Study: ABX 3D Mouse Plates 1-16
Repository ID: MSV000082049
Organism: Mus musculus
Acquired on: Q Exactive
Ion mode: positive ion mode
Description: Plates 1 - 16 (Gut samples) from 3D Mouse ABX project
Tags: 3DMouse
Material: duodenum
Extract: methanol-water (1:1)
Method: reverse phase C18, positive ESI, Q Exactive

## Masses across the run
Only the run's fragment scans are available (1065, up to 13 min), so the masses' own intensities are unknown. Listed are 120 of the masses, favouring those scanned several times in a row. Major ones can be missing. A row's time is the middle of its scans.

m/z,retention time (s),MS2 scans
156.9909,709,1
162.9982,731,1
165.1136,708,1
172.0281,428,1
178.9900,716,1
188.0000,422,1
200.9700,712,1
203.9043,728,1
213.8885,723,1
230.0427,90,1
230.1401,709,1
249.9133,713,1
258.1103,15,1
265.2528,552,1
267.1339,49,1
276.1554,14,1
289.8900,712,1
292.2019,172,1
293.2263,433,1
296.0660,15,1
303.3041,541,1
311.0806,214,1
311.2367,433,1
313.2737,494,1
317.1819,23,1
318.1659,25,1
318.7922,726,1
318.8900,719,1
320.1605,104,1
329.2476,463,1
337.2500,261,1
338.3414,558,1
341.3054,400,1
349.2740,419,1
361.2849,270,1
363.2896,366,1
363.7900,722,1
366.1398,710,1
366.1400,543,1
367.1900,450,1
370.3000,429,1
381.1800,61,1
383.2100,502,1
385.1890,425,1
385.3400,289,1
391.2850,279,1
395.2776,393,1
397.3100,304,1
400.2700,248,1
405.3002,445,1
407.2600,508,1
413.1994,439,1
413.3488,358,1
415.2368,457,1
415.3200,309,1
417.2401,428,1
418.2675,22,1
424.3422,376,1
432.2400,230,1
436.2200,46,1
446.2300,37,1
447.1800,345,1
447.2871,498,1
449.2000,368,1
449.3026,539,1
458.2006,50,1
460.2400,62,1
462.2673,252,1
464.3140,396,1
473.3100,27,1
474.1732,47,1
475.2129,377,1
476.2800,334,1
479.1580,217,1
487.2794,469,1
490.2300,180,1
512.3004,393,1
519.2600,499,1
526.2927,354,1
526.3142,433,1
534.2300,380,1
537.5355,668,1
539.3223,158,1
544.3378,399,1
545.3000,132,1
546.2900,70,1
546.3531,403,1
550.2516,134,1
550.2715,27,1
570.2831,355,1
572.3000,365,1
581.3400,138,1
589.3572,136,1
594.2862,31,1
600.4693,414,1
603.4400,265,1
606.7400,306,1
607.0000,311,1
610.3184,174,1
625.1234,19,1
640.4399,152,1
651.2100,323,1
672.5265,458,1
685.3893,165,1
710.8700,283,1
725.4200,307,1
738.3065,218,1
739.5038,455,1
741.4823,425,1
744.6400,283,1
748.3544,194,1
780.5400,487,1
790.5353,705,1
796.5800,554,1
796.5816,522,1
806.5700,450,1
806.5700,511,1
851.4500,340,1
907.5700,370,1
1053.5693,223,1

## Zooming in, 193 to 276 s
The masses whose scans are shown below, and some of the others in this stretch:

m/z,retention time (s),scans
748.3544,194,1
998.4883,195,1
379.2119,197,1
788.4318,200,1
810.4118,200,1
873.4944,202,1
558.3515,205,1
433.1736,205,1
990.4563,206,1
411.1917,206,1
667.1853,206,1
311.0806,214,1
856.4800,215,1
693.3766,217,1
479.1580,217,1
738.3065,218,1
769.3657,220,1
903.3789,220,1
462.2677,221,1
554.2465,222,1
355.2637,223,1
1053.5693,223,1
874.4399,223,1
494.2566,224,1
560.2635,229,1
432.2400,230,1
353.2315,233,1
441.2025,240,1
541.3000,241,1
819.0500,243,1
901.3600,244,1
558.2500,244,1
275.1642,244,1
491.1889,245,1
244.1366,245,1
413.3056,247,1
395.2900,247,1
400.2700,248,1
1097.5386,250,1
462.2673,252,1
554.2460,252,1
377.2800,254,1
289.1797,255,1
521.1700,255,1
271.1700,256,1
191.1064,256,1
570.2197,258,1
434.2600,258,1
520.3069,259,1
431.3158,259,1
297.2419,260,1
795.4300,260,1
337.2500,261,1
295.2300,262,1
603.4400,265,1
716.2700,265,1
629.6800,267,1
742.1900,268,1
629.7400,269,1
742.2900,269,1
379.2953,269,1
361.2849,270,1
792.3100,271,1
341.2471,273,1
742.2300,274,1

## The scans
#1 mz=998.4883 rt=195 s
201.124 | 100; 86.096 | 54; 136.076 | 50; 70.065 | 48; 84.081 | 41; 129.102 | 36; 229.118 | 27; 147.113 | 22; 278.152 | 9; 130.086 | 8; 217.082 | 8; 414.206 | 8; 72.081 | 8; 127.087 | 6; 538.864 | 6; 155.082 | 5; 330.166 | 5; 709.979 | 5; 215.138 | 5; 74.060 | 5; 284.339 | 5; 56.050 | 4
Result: Ion C44H72N9O15S+, likely [M+H]+ of C44H71N9O15S; structure open.
Peak assignments: m/z 229.118 C10H17N2O4+; m/z 201.124 C9H17N2O3+; m/z 155.082 C7H11N2O2+; m/z 147.113 C6H15N2O2+; m/z 136.076 C8H10NO+; m/z 130.086 C6H12NO2+; m/z 129.102 C6H13N2O+; m/z 127.087 C6H11N2O+; m/z 86.096 C5H12N+; m/z 84.081 C5H10N+; m/z 74.060 C3H8NO+; m/z 72.081 C4H10N+; m/z 70.065 C4H8N+; m/z 56.050 C3H6N+
Candidates for C44H71N9O15S [M+H]+, with the chance of each: CSCCC(NC(=O)C(CC(C)C)NC(=O)C(Cc1ccc(O)cc1)NC(=O)C(CC(=O)O)NC(=O)C(NC(=O)C(CC(C)C)NC(=O)C(N)CC(=O)O)C(C)O)C(=O)NC(CCCCN)C(=O)O (in silico), p=0.10; other, p=0.90

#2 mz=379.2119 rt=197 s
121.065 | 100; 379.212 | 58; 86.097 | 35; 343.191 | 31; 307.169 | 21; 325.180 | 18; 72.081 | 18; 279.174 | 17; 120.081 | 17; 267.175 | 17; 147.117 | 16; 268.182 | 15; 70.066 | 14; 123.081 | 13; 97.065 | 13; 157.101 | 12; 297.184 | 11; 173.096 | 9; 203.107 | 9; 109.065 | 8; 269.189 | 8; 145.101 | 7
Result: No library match. Formula candidates: C22H27N4O2+, score 0.38. Precursor loses 2 H2O to 343.191, 3 H2O to 325.180. Small ions: 157.101 C12H13+, 147.117 C11H15+, 145.101 C11H13+, 123.081 C8H11O+, 121.065 C8H9O+, 120.081 C8H10N+, 109.065 C7H9O+, 97.065 C6H9O+, 86.097 C5H12N+, 72.081 C4H10N+, 70.066 C4H8N+.

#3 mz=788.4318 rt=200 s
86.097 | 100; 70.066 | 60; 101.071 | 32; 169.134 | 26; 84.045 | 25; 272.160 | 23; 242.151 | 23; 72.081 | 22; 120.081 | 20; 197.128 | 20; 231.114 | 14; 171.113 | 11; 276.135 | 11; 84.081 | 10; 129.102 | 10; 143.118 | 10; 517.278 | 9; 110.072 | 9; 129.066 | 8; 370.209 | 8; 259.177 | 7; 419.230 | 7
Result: Ion C37H58N9O10+, likely [M+H]+ of C37H57N9O10; structure open. Likely class: Polypeptides.
Peak assignments: m/z 276.135 C14H18N3O3+; m/z 272.160 C12H22N3O4+; m/z 259.177 C11H23N4O3+; m/z 242.151 C11H20N3O3+; m/z 231.114 C13H15N2O2+; m/z 197.128 C10H17N2O2+; m/z 171.113 C8H15N2O2+; m/z 169.134 C9H17N2O+; m/z 143.118 C7H15N2O+; m/z 129.102 C6H13N2O+; m/z 129.066 C5H9N2O2+; m/z 120.081 C8H10N+; m/z 110.072 C5H8N3+; m/z 101.071 C4H9N2O+; m/z 86.097 C5H12N+; m/z 84.081 C5H10N+; m/z 84.045 C4H6NO+; m/z 72.081 C4H10N+; m/z 70.066 C4H8N+

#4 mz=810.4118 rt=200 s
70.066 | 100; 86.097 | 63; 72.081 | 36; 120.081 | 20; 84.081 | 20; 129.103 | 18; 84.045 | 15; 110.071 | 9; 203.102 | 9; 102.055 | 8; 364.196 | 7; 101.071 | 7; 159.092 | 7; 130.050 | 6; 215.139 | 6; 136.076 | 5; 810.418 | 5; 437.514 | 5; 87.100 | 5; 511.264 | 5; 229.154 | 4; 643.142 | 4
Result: Appears at about the same time as scan 3, and together they fit one molecule, C37H57N9O10, as [M+H]+ there and [M+Na]+ here. That would make the ion C37H57N9NaO10+.
Peak assignments: m/z 810.418 precursor; m/z 215.139 C10H19N2O3+; m/z 159.092 C10H11N2+; m/z 136.076 C8H10NO+; m/z 130.050 C5H8NO3+; m/z 129.103 C6H13N2O+; m/z 120.081 C8H10N+; m/z 110.071 C5H8N3+; m/z 102.055 C4H8NO2+; m/z 101.071 C4H9N2O+; m/z 86.097 C5H12N+; m/z 84.081 C5H10N+; m/z 84.045 C4H6NO+; m/z 72.081 C4H10N+; m/z 70.066 C4H8N+

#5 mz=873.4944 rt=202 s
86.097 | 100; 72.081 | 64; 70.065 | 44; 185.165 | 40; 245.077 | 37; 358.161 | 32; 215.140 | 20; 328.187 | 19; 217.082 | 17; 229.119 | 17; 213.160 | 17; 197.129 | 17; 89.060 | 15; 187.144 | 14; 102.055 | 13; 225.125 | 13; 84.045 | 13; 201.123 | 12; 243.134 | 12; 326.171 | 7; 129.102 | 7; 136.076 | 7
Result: Ion formula probably C39H69N8O14+.
Peak assignments: m/z 326.171 C15H24N3O5+; m/z 243.134 C11H19N2O4+; m/z 225.125 C11H17N2O3+; m/z 217.082 C8H13N2O5+; m/z 215.140 C10H19N2O3+; m/z 213.160 C11H21N2O2+; m/z 197.129 C10H17N2O2+; m/z 187.144 C9H19N2O2+; m/z 185.165 C10H21N2O+; m/z 136.076 C8H10NO+; m/z 129.102 C6H13N2O+; m/z 102.055 C4H8NO2+; m/z 89.060 C4H9O2+; m/z 86.097 C5H12N+; m/z 84.045 C4H6NO+; m/z 72.081 C4H10N+; m/z 70.065 C4H8N+

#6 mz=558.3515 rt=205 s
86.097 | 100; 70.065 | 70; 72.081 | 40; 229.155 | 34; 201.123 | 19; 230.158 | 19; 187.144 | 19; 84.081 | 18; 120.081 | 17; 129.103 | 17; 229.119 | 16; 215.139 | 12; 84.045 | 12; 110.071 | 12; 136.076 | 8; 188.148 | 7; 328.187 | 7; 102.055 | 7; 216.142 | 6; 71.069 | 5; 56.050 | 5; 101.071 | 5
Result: Ion C26H48N5O8+, likely [M+H]+ of C26H47N5O8; structure open. A better scan would help confirm this.
Peak assignments: m/z 328.187 C15H26N3O5+; m/z 229.155 C11H21N2O3+; m/z 229.119 C10H17N2O4+; m/z 215.139 C10H19N2O3+; m/z 201.123 C9H17N2O3+; m/z 187.144 C9H19N2O2+; m/z 136.076 C8H10NO+; m/z 129.103 C6H13N2O+; m/z 120.081 C8H10N+; m/z 110.071 C5H8N3+; m/z 102.055 C4H8NO2+; m/z 101.071 C4H9N2O+; m/z 86.097 C5H12N+; m/z 84.081 C5H10N+; m/z 84.045 C4H6NO+; m/z 72.081 C4H10N+; m/z 70.065 C4H8N+; m/z 56.050 C3H6N+

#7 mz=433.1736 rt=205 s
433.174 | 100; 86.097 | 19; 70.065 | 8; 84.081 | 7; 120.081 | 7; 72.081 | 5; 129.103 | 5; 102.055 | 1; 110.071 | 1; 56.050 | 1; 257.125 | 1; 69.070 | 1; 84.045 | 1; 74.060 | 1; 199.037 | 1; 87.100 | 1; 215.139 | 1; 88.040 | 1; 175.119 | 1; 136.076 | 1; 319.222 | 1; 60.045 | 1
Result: Ion formula probably C23H26N2NaO5+.
Peak assignments: m/z 433.174 precursor; m/z 199.037 C10H8NaO3+; m/z 129.103 C6H13N2O+; m/z 120.081 C8H10N+; m/z 102.055 C4H8NO2+; m/z 86.097 C5H12N+; m/z 84.081 C5H10N+; m/z 84.045 C4H6NO+; m/z 74.060 C3H8NO+; m/z 72.081 C4H10N+; m/z 70.065 C4H8N+; m/z 69.070 C5H9+; m/z 56.050 C3H6N+

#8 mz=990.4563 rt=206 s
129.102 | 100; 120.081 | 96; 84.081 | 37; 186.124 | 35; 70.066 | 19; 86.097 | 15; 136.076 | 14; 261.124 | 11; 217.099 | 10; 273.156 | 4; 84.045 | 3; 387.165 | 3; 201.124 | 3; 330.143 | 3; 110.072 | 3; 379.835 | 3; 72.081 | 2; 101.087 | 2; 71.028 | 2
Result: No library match. No formula scored well. Small ions: 136.076 C8H10NO+, 129.102 C6H13N2O+, 120.081 C8H10N+, 86.097 C5H12N+, 84.081 C5H10N+, 70.066 C4H8N+.

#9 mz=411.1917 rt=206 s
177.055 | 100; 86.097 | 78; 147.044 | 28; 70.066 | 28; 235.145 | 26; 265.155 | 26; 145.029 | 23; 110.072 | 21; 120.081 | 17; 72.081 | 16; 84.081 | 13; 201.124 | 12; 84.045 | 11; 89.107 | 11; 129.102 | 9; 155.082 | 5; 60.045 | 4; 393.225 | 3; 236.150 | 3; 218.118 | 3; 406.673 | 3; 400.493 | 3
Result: Tentatively COc1cc(C=CC(=O)NCCCCNC(=O)C=Cc2ccc(O)cc2)ccc1O (C23H26N2O5, [M+H]+).
Peak assignments: m/z 265.155 C14H21N2O3+; m/z 235.145 C13H19N2O2+; m/z 201.124 C9H17N2O3+; m/z 177.055 C10H9O3+; m/z 155.082 C7H11N2O2+; m/z 147.044 C9H7O2+; m/z 145.029 C9H5O2+; m/z 129.102 C6H13N2O+; m/z 120.081 C8H10N+; m/z 89.107 C4H13N2+; m/z 86.097 C5H12N+; m/z 84.081 C5H10N+; m/z 84.045 C4H6NO+; m/z 72.081 C4H10N+; m/z 70.066 C4H8N+; m/z 60.045 C2H6NO+
Candidates for C23H26N2O5 [M+H]+, with the chance of each: COc1cc(C=CC(=O)NCCCCNC(=O)C=Cc2ccc(O)cc2)ccc1O, p=0.60; Coumaroyl feruloylputrescine, COc1cc(C=CC(=O)N(CCCCN)C(=O)C=Cc2ccc(O)cc2)ccc1O, p=0.09; other, p=0.31

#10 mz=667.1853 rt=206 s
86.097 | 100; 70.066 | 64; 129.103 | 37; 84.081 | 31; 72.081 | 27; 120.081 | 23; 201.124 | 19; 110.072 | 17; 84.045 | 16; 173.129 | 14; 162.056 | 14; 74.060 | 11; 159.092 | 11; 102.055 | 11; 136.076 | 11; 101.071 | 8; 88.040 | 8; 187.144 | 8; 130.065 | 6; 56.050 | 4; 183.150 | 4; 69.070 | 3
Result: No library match. No formula scored well. Small ions: 159.092 C10H11N2+, 136.076 C8H10NO+, 130.065 C9H8N+, 129.103 C6H13N2O+, 120.081 C8H10N+, 110.072 C5H8N3+, 102.055 C4H8NO2+, 101.071 C4H9N2O+, 88.040 C3H6NO2+, 86.097 C5H12N+, 84.081 C5H10N+, 84.045 C4H6NO+, 74.060 C3H8NO+, 72.081 C4H10N+, 70.066 C4H8N+.

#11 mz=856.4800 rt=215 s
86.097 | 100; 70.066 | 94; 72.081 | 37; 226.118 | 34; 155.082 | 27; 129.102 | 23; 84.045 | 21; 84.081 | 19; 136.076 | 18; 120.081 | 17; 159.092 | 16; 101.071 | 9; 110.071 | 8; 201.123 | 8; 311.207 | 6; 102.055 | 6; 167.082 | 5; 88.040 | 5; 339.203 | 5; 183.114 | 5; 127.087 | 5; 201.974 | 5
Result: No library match. No formula scored well. Small ions: 167.082 C8H11N2O2+, 159.092 C10H11N2+, 155.082 C7H11N2O2+, 136.076 C8H10NO+, 129.102 C6H13N2O+, 120.081 C8H10N+, 110.071 C5H8N3+, 102.055 C4H8NO2+, 101.071 C4H9N2O+, 86.097 C5H12N+, 84.081 C5H10N+, 84.045 C4H6NO+, 72.081 C4H10N+, 70.066 C4H8N+.

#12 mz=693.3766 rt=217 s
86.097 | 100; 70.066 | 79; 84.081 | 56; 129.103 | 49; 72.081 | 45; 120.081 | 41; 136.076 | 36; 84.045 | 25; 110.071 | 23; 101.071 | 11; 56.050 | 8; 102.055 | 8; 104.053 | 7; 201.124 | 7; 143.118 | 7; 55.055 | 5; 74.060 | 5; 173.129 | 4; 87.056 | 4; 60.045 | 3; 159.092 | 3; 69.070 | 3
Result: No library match. No formula scored well. Small ions: 143.118 C7H15N2O+, 136.076 C8H10NO+, 129.103 C6H13N2O+, 120.081 C8H10N+, 110.071 C5H8N3+, 102.055 C4H8NO2+, 101.071 C4H9N2O+, 86.097 C5H12N+, 84.081 C5H10N+, 84.045 C4H6NO+, 72.081 C4H10N+, 70.066 C4H8N+, 56.050 C3H6N+.

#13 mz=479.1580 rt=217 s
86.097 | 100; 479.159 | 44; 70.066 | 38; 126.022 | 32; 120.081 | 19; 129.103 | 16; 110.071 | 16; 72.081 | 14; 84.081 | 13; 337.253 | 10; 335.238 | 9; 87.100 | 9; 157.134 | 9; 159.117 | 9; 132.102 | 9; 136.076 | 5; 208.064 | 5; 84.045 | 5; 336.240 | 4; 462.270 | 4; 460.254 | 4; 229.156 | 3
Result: Tentatively Diferuloyl putrescine, COc1cc(C=CC(=O)NCCCCNC(=O)C=Cc2ccc(O)c(OC)c2)ccc1O (C24H28N2O6, [M+K]+). This ion alone may not settle the call.
Peak assignments: m/z 479.159 precursor; m/z 159.117 C12H15+; m/z 157.134 C8H17N2O+; m/z 136.076 C8H10NO+; m/z 132.102 C6H14NO2+; m/z 129.103 C6H13N2O+; m/z 120.081 C8H10N+; m/z 86.097 C5H12N+; m/z 84.081 C5H10N+; m/z 84.045 C4H6NO+; m/z 72.081 C4H10N+; m/z 70.066 C4H8N+

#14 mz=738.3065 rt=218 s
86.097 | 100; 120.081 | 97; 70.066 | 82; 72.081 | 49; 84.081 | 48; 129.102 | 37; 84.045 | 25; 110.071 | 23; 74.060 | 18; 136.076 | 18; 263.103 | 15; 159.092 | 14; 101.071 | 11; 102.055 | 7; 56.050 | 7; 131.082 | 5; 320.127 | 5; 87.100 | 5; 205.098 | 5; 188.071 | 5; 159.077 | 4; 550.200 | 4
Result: Ion C35H44N7O11+, likely [M+H]+ of C35H43N7O11; structure open. Likely class: Polypeptides. A better scan would help confirm this.
Peak assignments: m/z 320.127 C16H14N7O+; m/z 205.098 C11H13N2O2+; m/z 188.071 C11H10NO2+; m/z 159.092 C10H11N2+; m/z 159.077 C6H11N2O3+; m/z 136.076 C8H10NO+; m/z 131.082 C5H11N2O2+; m/z 129.102 C6H13N2O+; m/z 120.081 C8H10N+; m/z 110.071 C5H8N3+; m/z 102.055 C4H8NO2+; m/z 101.071 C4H9N2O+; m/z 86.097 C5H12N+; m/z 84.081 C5H10N+; m/z 84.045 C4H6NO+; m/z 74.060 C3H8NO+; m/z 72.081 C4H10N+; m/z 70.066 C4H8N+; m/z 56.050 C3H6N+

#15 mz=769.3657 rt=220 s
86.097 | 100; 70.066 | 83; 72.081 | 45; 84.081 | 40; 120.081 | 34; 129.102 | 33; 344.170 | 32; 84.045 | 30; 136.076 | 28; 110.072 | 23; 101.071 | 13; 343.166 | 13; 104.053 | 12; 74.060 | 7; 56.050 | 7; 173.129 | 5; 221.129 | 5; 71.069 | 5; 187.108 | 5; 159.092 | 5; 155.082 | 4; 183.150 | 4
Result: Ion formula probably C38H50N8NaO8+. This ion alone may not settle the call.
Peak assignments: m/z 221.129 C12H17N2O2+; m/z 187.108 C8H15N2O3+; m/z 183.150 C10H19N2O+; m/z 173.129 C8H17N2O2+; m/z 159.092 C10H11N2+; m/z 155.082 C7H11N2O2+; m/z 136.076 C8H10NO+; m/z 129.102 C6H13N2O+; m/z 120.081 C8H10N+; m/z 110.072 C5H8N3+; m/z 101.071 C4H9N2O+; m/z 86.097 C5H12N+; m/z 84.081 C5H10N+; m/z 84.045 C4H6NO+; m/z 74.060 C3H8NO+; m/z 72.081 C4H10N+; m/z 70.066 C4H8N+; m/z 56.050 C3H6N+

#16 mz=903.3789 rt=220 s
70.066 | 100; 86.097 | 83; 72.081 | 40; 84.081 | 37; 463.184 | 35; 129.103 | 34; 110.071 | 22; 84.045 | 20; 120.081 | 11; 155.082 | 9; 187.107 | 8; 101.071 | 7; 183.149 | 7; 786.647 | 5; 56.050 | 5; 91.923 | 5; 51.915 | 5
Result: Elutes with scan 13, and the two masses fit one molecule, C24H28N2O6, as [M+K]+ there and [2M+Na]+ here. Likely Diferuloyl putrescine, COc1cc(C=CC(=O)NCCCCNC(=O)C=Cc2ccc(O)c(OC)c2)ccc1O (C24H28N2O6, [2M+Na]+). Likely class: Cinnamic acids and derivatives. This ion alone may not settle the call.
Peak assignments: m/z 187.107 C8H15N2O3+; m/z 183.149 C10H19N2O+; m/z 155.082 C7H11N2O2+; m/z 129.103 C6H13N2O+; m/z 120.081 C8H10N+; m/z 110.071 C5H8N3+; m/z 101.071 C4H9N2O+; m/z 86.097 C5H12N+; m/z 84.081 C5H10N+; m/z 84.045 C4H6NO+; m/z 72.081 C4H10N+; m/z 70.066 C4H8N+; m/z 56.050 C3H6N+

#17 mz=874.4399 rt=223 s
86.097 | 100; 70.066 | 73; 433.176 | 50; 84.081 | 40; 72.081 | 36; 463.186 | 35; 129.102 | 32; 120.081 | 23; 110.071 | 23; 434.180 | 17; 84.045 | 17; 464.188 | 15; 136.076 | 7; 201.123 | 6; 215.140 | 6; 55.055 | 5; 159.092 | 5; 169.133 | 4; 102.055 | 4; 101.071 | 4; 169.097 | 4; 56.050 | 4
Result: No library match. No formula scored well. Small ions: 159.092 C10H11N2+, 136.076 C8H10NO+, 129.102 C6H13N2O+, 120.081 C8H10N+, 110.071 C5H8N3+, 86.097 C5H12N+, 84.081 C5H10N+, 84.045 C4H6NO+, 72.081 C4H10N+, 70.066 C4H8N+, 55.055 C4H7+.

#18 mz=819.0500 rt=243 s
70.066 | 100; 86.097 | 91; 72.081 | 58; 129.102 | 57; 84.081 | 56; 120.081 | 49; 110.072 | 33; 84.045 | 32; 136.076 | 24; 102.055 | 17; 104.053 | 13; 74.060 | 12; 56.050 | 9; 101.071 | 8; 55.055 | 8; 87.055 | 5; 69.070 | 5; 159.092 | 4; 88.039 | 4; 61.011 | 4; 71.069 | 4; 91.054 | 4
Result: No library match. No formula scored well. Small ions: 136.076 C8H10NO+, 129.102 C6H13N2O+, 120.081 C8H10N+, 110.072 C5H8N3+, 102.055 C4H8NO2+, 101.071 C4H9N2O+, 87.055 C3H7N2O+, 86.097 C5H12N+, 84.081 C5H10N+, 84.045 C4H6NO+, 74.060 C3H8NO+, 72.081 C4H10N+, 70.066 C4H8N+, 56.050 C3H6N+, 55.055 C4H7+.

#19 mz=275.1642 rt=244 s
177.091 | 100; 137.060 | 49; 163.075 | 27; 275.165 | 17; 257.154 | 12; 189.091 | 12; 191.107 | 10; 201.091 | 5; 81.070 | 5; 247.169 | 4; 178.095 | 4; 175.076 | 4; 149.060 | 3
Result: Composition C17H23O3+; not identified further.
Peak assignments: m/z 275.165 precursor; m/z 257.154 C17H21O2+ loss of H2O; m/z 247.169 C16H23O2+ loss of CO; m/z 201.091 C13H13O2+ loss of C4H10O; m/z 191.107 C12H15O2+ loss of C5H8O; m/z 189.091 C12H13O2+ loss of C5H10O; m/z 177.091 C11H13O2+ loss of C6H10O; m/z 163.075 C10H11O2+; m/z 137.060 C8H9O2+; m/z 81.070 C6H9+

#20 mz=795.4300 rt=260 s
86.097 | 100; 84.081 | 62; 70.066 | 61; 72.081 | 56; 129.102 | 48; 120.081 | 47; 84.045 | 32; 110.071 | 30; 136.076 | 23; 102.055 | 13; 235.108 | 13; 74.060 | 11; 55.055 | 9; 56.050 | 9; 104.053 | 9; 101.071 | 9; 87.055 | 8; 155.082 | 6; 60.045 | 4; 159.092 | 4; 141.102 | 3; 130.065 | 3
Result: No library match. No formula scored well. Small ions: 155.082 C7H11N2O2+, 136.076 C8H10NO+, 129.102 C6H13N2O+, 120.081 C8H10N+, 110.071 C5H8N3+, 102.055 C4H8NO2+, 101.071 C4H9N2O+, 87.055 C3H7N2O+, 86.097 C5H12N+, 84.081 C5H10N+, 84.045 C4H6NO+, 74.060 C3H8NO+, 72.081 C4H10N+, 70.066 C4H8N+, 56.050 C3H6N+, 55.055 C4H7+.

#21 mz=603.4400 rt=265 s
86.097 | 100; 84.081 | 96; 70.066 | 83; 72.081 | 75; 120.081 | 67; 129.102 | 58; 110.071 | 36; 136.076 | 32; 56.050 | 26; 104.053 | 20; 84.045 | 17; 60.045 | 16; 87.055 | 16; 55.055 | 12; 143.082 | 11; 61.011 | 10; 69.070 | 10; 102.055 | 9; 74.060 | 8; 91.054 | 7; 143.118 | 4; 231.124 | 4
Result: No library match. Formula candidates: C32H63N2O6S+, score 0.13. Small ions: 143.082 C6H11N2O2+, 136.076 C8H10NO+, 129.102 C6H13N2O+, 120.081 C8H10N+, 110.071 C5H8N3+, 102.055 C4H8NO2+, 91.054 C7H7+, 87.055 C3H7N2O+, 86.097 C5H12N+, 84.081 C5H10N+, 84.045 C4H6NO+, 74.060 C3H8NO+, 72.081 C4H10N+, 70.066 C4H8N+, 69.070 C5H9+, 60.045 C2H6NO+, 56.050 C3H6N+, 55.055 C4H7+.

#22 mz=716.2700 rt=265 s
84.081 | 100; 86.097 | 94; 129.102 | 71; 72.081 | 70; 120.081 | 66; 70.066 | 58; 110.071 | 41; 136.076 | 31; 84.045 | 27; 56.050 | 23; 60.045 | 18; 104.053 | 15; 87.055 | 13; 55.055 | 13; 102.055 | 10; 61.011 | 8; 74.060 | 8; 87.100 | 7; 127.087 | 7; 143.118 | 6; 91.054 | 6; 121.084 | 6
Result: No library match. Formula candidates: C27H46N3O19+, score 0.12. Small ions: 136.076 C8H10NO+, 129.102 C6H13N2O+, 127.087 C6H11N2O+, 120.081 C8H10N+, 110.071 C5H8N3+, 102.055 C4H8NO2+, 91.054 C7H7+, 87.055 C3H7N2O+, 86.097 C5H12N+, 84.081 C5H10N+, 84.045 C4H6NO+, 74.060 C3H8NO+, 72.081 C4H10N+, 70.066 C4H8N+, 60.045 C2H6NO+, 56.050 C3H6N+, 55.055 C4H7+.

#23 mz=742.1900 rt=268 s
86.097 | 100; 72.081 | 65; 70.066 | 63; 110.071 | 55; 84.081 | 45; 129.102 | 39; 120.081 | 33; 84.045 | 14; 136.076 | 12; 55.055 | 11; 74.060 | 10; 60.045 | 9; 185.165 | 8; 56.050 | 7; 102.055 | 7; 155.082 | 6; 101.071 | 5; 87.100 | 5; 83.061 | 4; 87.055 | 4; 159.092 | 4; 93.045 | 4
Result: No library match. No formula scored well. Small ions: 155.082 C7H11N2O2+, 136.076 C8H10NO+, 129.102 C6H13N2O+, 120.081 C8H10N+, 110.071 C5H8N3+, 102.055 C4H8NO2+, 101.071 C4H9N2O+, 86.097 C5H12N+, 84.081 C5H10N+, 84.045 C4H6NO+, 74.060 C3H8NO+, 72.081 C4H10N+, 70.066 C4H8N+, 60.045 C2H6NO+, 56.050 C3H6N+, 55.055 C4H7+.

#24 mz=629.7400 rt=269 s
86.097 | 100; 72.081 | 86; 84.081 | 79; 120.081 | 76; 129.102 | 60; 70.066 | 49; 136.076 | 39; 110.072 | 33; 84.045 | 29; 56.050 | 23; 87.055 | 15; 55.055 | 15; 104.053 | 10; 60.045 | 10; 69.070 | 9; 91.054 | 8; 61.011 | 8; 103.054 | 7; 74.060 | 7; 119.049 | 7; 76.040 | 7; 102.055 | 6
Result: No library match. No formula scored well. Small ions: 136.076 C8H10NO+, 129.102 C6H13N2O+, 120.081 C8H10N+, 110.072 C5H8N3+, 103.054 C8H7+, 102.055 C4H8NO2+, 91.054 C7H7+, 87.055 C3H7N2O+, 86.097 C5H12N+, 84.081 C5H10N+, 84.045 C4H6NO+, 76.040 C2H6NO2+, 74.060 C3H8NO+, 72.081 C4H10N+, 70.066 C4H8N+, 69.070 C5H9+, 60.045 C2H6NO+, 56.050 C3H6N+, 55.055 C4H7+.

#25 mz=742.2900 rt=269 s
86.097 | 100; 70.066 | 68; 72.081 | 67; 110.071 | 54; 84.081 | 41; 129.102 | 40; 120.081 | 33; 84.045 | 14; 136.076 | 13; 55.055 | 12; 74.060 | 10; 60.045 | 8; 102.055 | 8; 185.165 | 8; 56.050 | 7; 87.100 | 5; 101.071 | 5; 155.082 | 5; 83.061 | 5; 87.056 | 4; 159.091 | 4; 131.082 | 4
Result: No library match. No formula scored well. Small ions: 155.082 C7H11N2O2+, 136.076 C8H10NO+, 129.102 C6H13N2O+, 120.081 C8H10N+, 110.071 C5H8N3+, 102.055 C4H8NO2+, 101.071 C4H9N2O+, 86.097 C5H12N+, 84.081 C5H10N+, 84.045 C4H6NO+, 74.060 C3H8NO+, 72.081 C4H10N+, 70.066 C4H8N+, 60.045 C2H6NO+, 56.050 C3H6N+, 55.055 C4H7+.

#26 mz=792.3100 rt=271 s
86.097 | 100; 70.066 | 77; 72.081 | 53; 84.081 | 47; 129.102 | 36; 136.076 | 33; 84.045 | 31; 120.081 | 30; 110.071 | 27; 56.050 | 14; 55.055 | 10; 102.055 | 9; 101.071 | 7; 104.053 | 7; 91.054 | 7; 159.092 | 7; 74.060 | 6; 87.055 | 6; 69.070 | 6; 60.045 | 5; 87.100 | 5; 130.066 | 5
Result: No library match. No formula scored well. Small ions: 159.092 C10H11N2+, 136.076 C8H10NO+, 129.102 C6H13N2O+, 120.081 C8H10N+, 110.071 C5H8N3+, 102.055 C4H8NO2+, 101.071 C4H9N2O+, 91.054 C7H7+, 87.055 C3H7N2O+, 86.097 C5H12N+, 84.081 C5H10N+, 84.045 C4H6NO+, 74.060 C3H8NO+, 72.081 C4H10N+, 70.066 C4H8N+, 69.070 C5H9+, 60.045 C2H6NO+, 56.050 C3H6N+, 55.055 C4H7+.

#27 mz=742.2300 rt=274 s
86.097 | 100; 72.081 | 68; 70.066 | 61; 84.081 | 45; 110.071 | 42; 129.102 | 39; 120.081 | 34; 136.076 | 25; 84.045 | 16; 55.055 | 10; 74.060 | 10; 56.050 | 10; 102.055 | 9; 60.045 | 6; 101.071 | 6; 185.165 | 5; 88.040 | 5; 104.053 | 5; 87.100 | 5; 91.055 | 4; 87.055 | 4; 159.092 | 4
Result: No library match. Formula candidates: C31H40N3O18+, score 0.09. Small ions: 136.076 C8H10NO+, 129.102 C6H13N2O+, 120.081 C8H10N+, 110.071 C5H8N3+, 102.055 C4H8NO2+, 101.071 C4H9N2O+, 86.097 C5H12N+, 84.081 C5H10N+, 84.045 C4H6NO+, 74.060 C3H8NO+, 72.081 C4H10N+, 70.066 C4H8N+, 60.045 C2H6NO+, 56.050 C3H6N+, 55.055 C4H7+.

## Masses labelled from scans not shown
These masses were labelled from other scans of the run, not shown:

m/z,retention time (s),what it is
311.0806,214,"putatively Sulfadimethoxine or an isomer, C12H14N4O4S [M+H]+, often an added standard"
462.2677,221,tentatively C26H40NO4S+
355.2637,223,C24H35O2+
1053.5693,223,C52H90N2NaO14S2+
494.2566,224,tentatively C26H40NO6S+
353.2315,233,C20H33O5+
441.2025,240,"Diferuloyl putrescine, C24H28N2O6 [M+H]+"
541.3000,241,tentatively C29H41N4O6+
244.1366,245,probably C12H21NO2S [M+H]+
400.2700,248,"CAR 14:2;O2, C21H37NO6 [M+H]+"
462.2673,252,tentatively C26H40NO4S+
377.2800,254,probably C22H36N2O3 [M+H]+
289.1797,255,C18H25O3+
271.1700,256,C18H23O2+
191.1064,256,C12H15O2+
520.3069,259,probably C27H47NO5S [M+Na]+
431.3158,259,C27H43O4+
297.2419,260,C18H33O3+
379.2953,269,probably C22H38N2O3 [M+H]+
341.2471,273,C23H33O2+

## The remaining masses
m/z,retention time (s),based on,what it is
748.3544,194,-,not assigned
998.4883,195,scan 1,probably C44H71N9O15S [M+H]+
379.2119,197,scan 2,not assigned
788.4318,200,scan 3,probably C37H57N9O10 [M+H]+
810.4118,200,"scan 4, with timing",probably [M+Na]+ of the molecule that gives 788.4318 (C37H57N9O10)
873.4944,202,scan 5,tentatively C39H69N8O14+
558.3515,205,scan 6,probably C26H47N5O8 [M+H]+
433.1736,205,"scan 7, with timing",probably [M+Na]+ of the molecule that gives 411.1917 (C23H26N2O5)
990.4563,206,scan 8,not assigned
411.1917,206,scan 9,"tentatively COc1cc(C=CC(=O)NCCCCNC(=O)C=Cc2ccc(O)cc2)ccc1O, C23H26N2O5 [M+H]+"
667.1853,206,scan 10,not assigned
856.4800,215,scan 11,not assigned
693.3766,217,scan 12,not assigned
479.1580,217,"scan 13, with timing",probably [M+K]+ of the molecule that gives 903.3789 (likely Diferuloyl putrescine)
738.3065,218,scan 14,probably C35H43N7O11 [M+H]+
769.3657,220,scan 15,tentatively C38H50N8NaO8+
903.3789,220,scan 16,"likely Diferuloyl putrescine, C24H28N2O6 [2M+Na]+"
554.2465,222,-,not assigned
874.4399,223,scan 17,not assigned
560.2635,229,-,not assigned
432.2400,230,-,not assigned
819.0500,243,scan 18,not assigned
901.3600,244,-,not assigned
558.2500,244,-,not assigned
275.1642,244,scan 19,C17H23O3+
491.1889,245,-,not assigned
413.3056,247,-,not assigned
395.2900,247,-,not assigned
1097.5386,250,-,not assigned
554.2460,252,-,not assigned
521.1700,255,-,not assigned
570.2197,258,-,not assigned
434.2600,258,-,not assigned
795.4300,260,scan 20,not assigned
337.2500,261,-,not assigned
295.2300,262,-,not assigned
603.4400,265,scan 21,not assigned
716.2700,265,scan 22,not assigned
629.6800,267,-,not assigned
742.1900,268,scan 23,not assigned
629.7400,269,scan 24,not assigned
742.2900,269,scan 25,not assigned
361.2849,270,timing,probably [M+H-H2O]+ of the molecule that gives 379.2953 (C22H38N2O3)
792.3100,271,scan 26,not assigned
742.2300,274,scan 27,not assigned

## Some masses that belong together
- At 200 s, 2 masses probably come from one molecule, C37H57N9O10: 788.4318 [M+H]+ and 810.4118 [M+Na]+.
- At 206 s, 2 masses probably come from one molecule, tentatively COc1cc(C=CC(=O)NCCCCNC(=O)C=Cc2ccc(O)cc2)ccc1O (C23H26N2O5): 411.1917 [M+H]+ and 433.1736 [M+Na]+.
- At 220 s, 2 masses probably come from one molecule, likely Diferuloyl putrescine (C24H28N2O6): 903.3789 [2M+Na]+ and 479.1580 [M+K]+.
- At 269 s, 2 masses probably come from one molecule, C22H38N2O3: 379.2953 [M+H]+ and 361.2849 [M+H-H2O]+.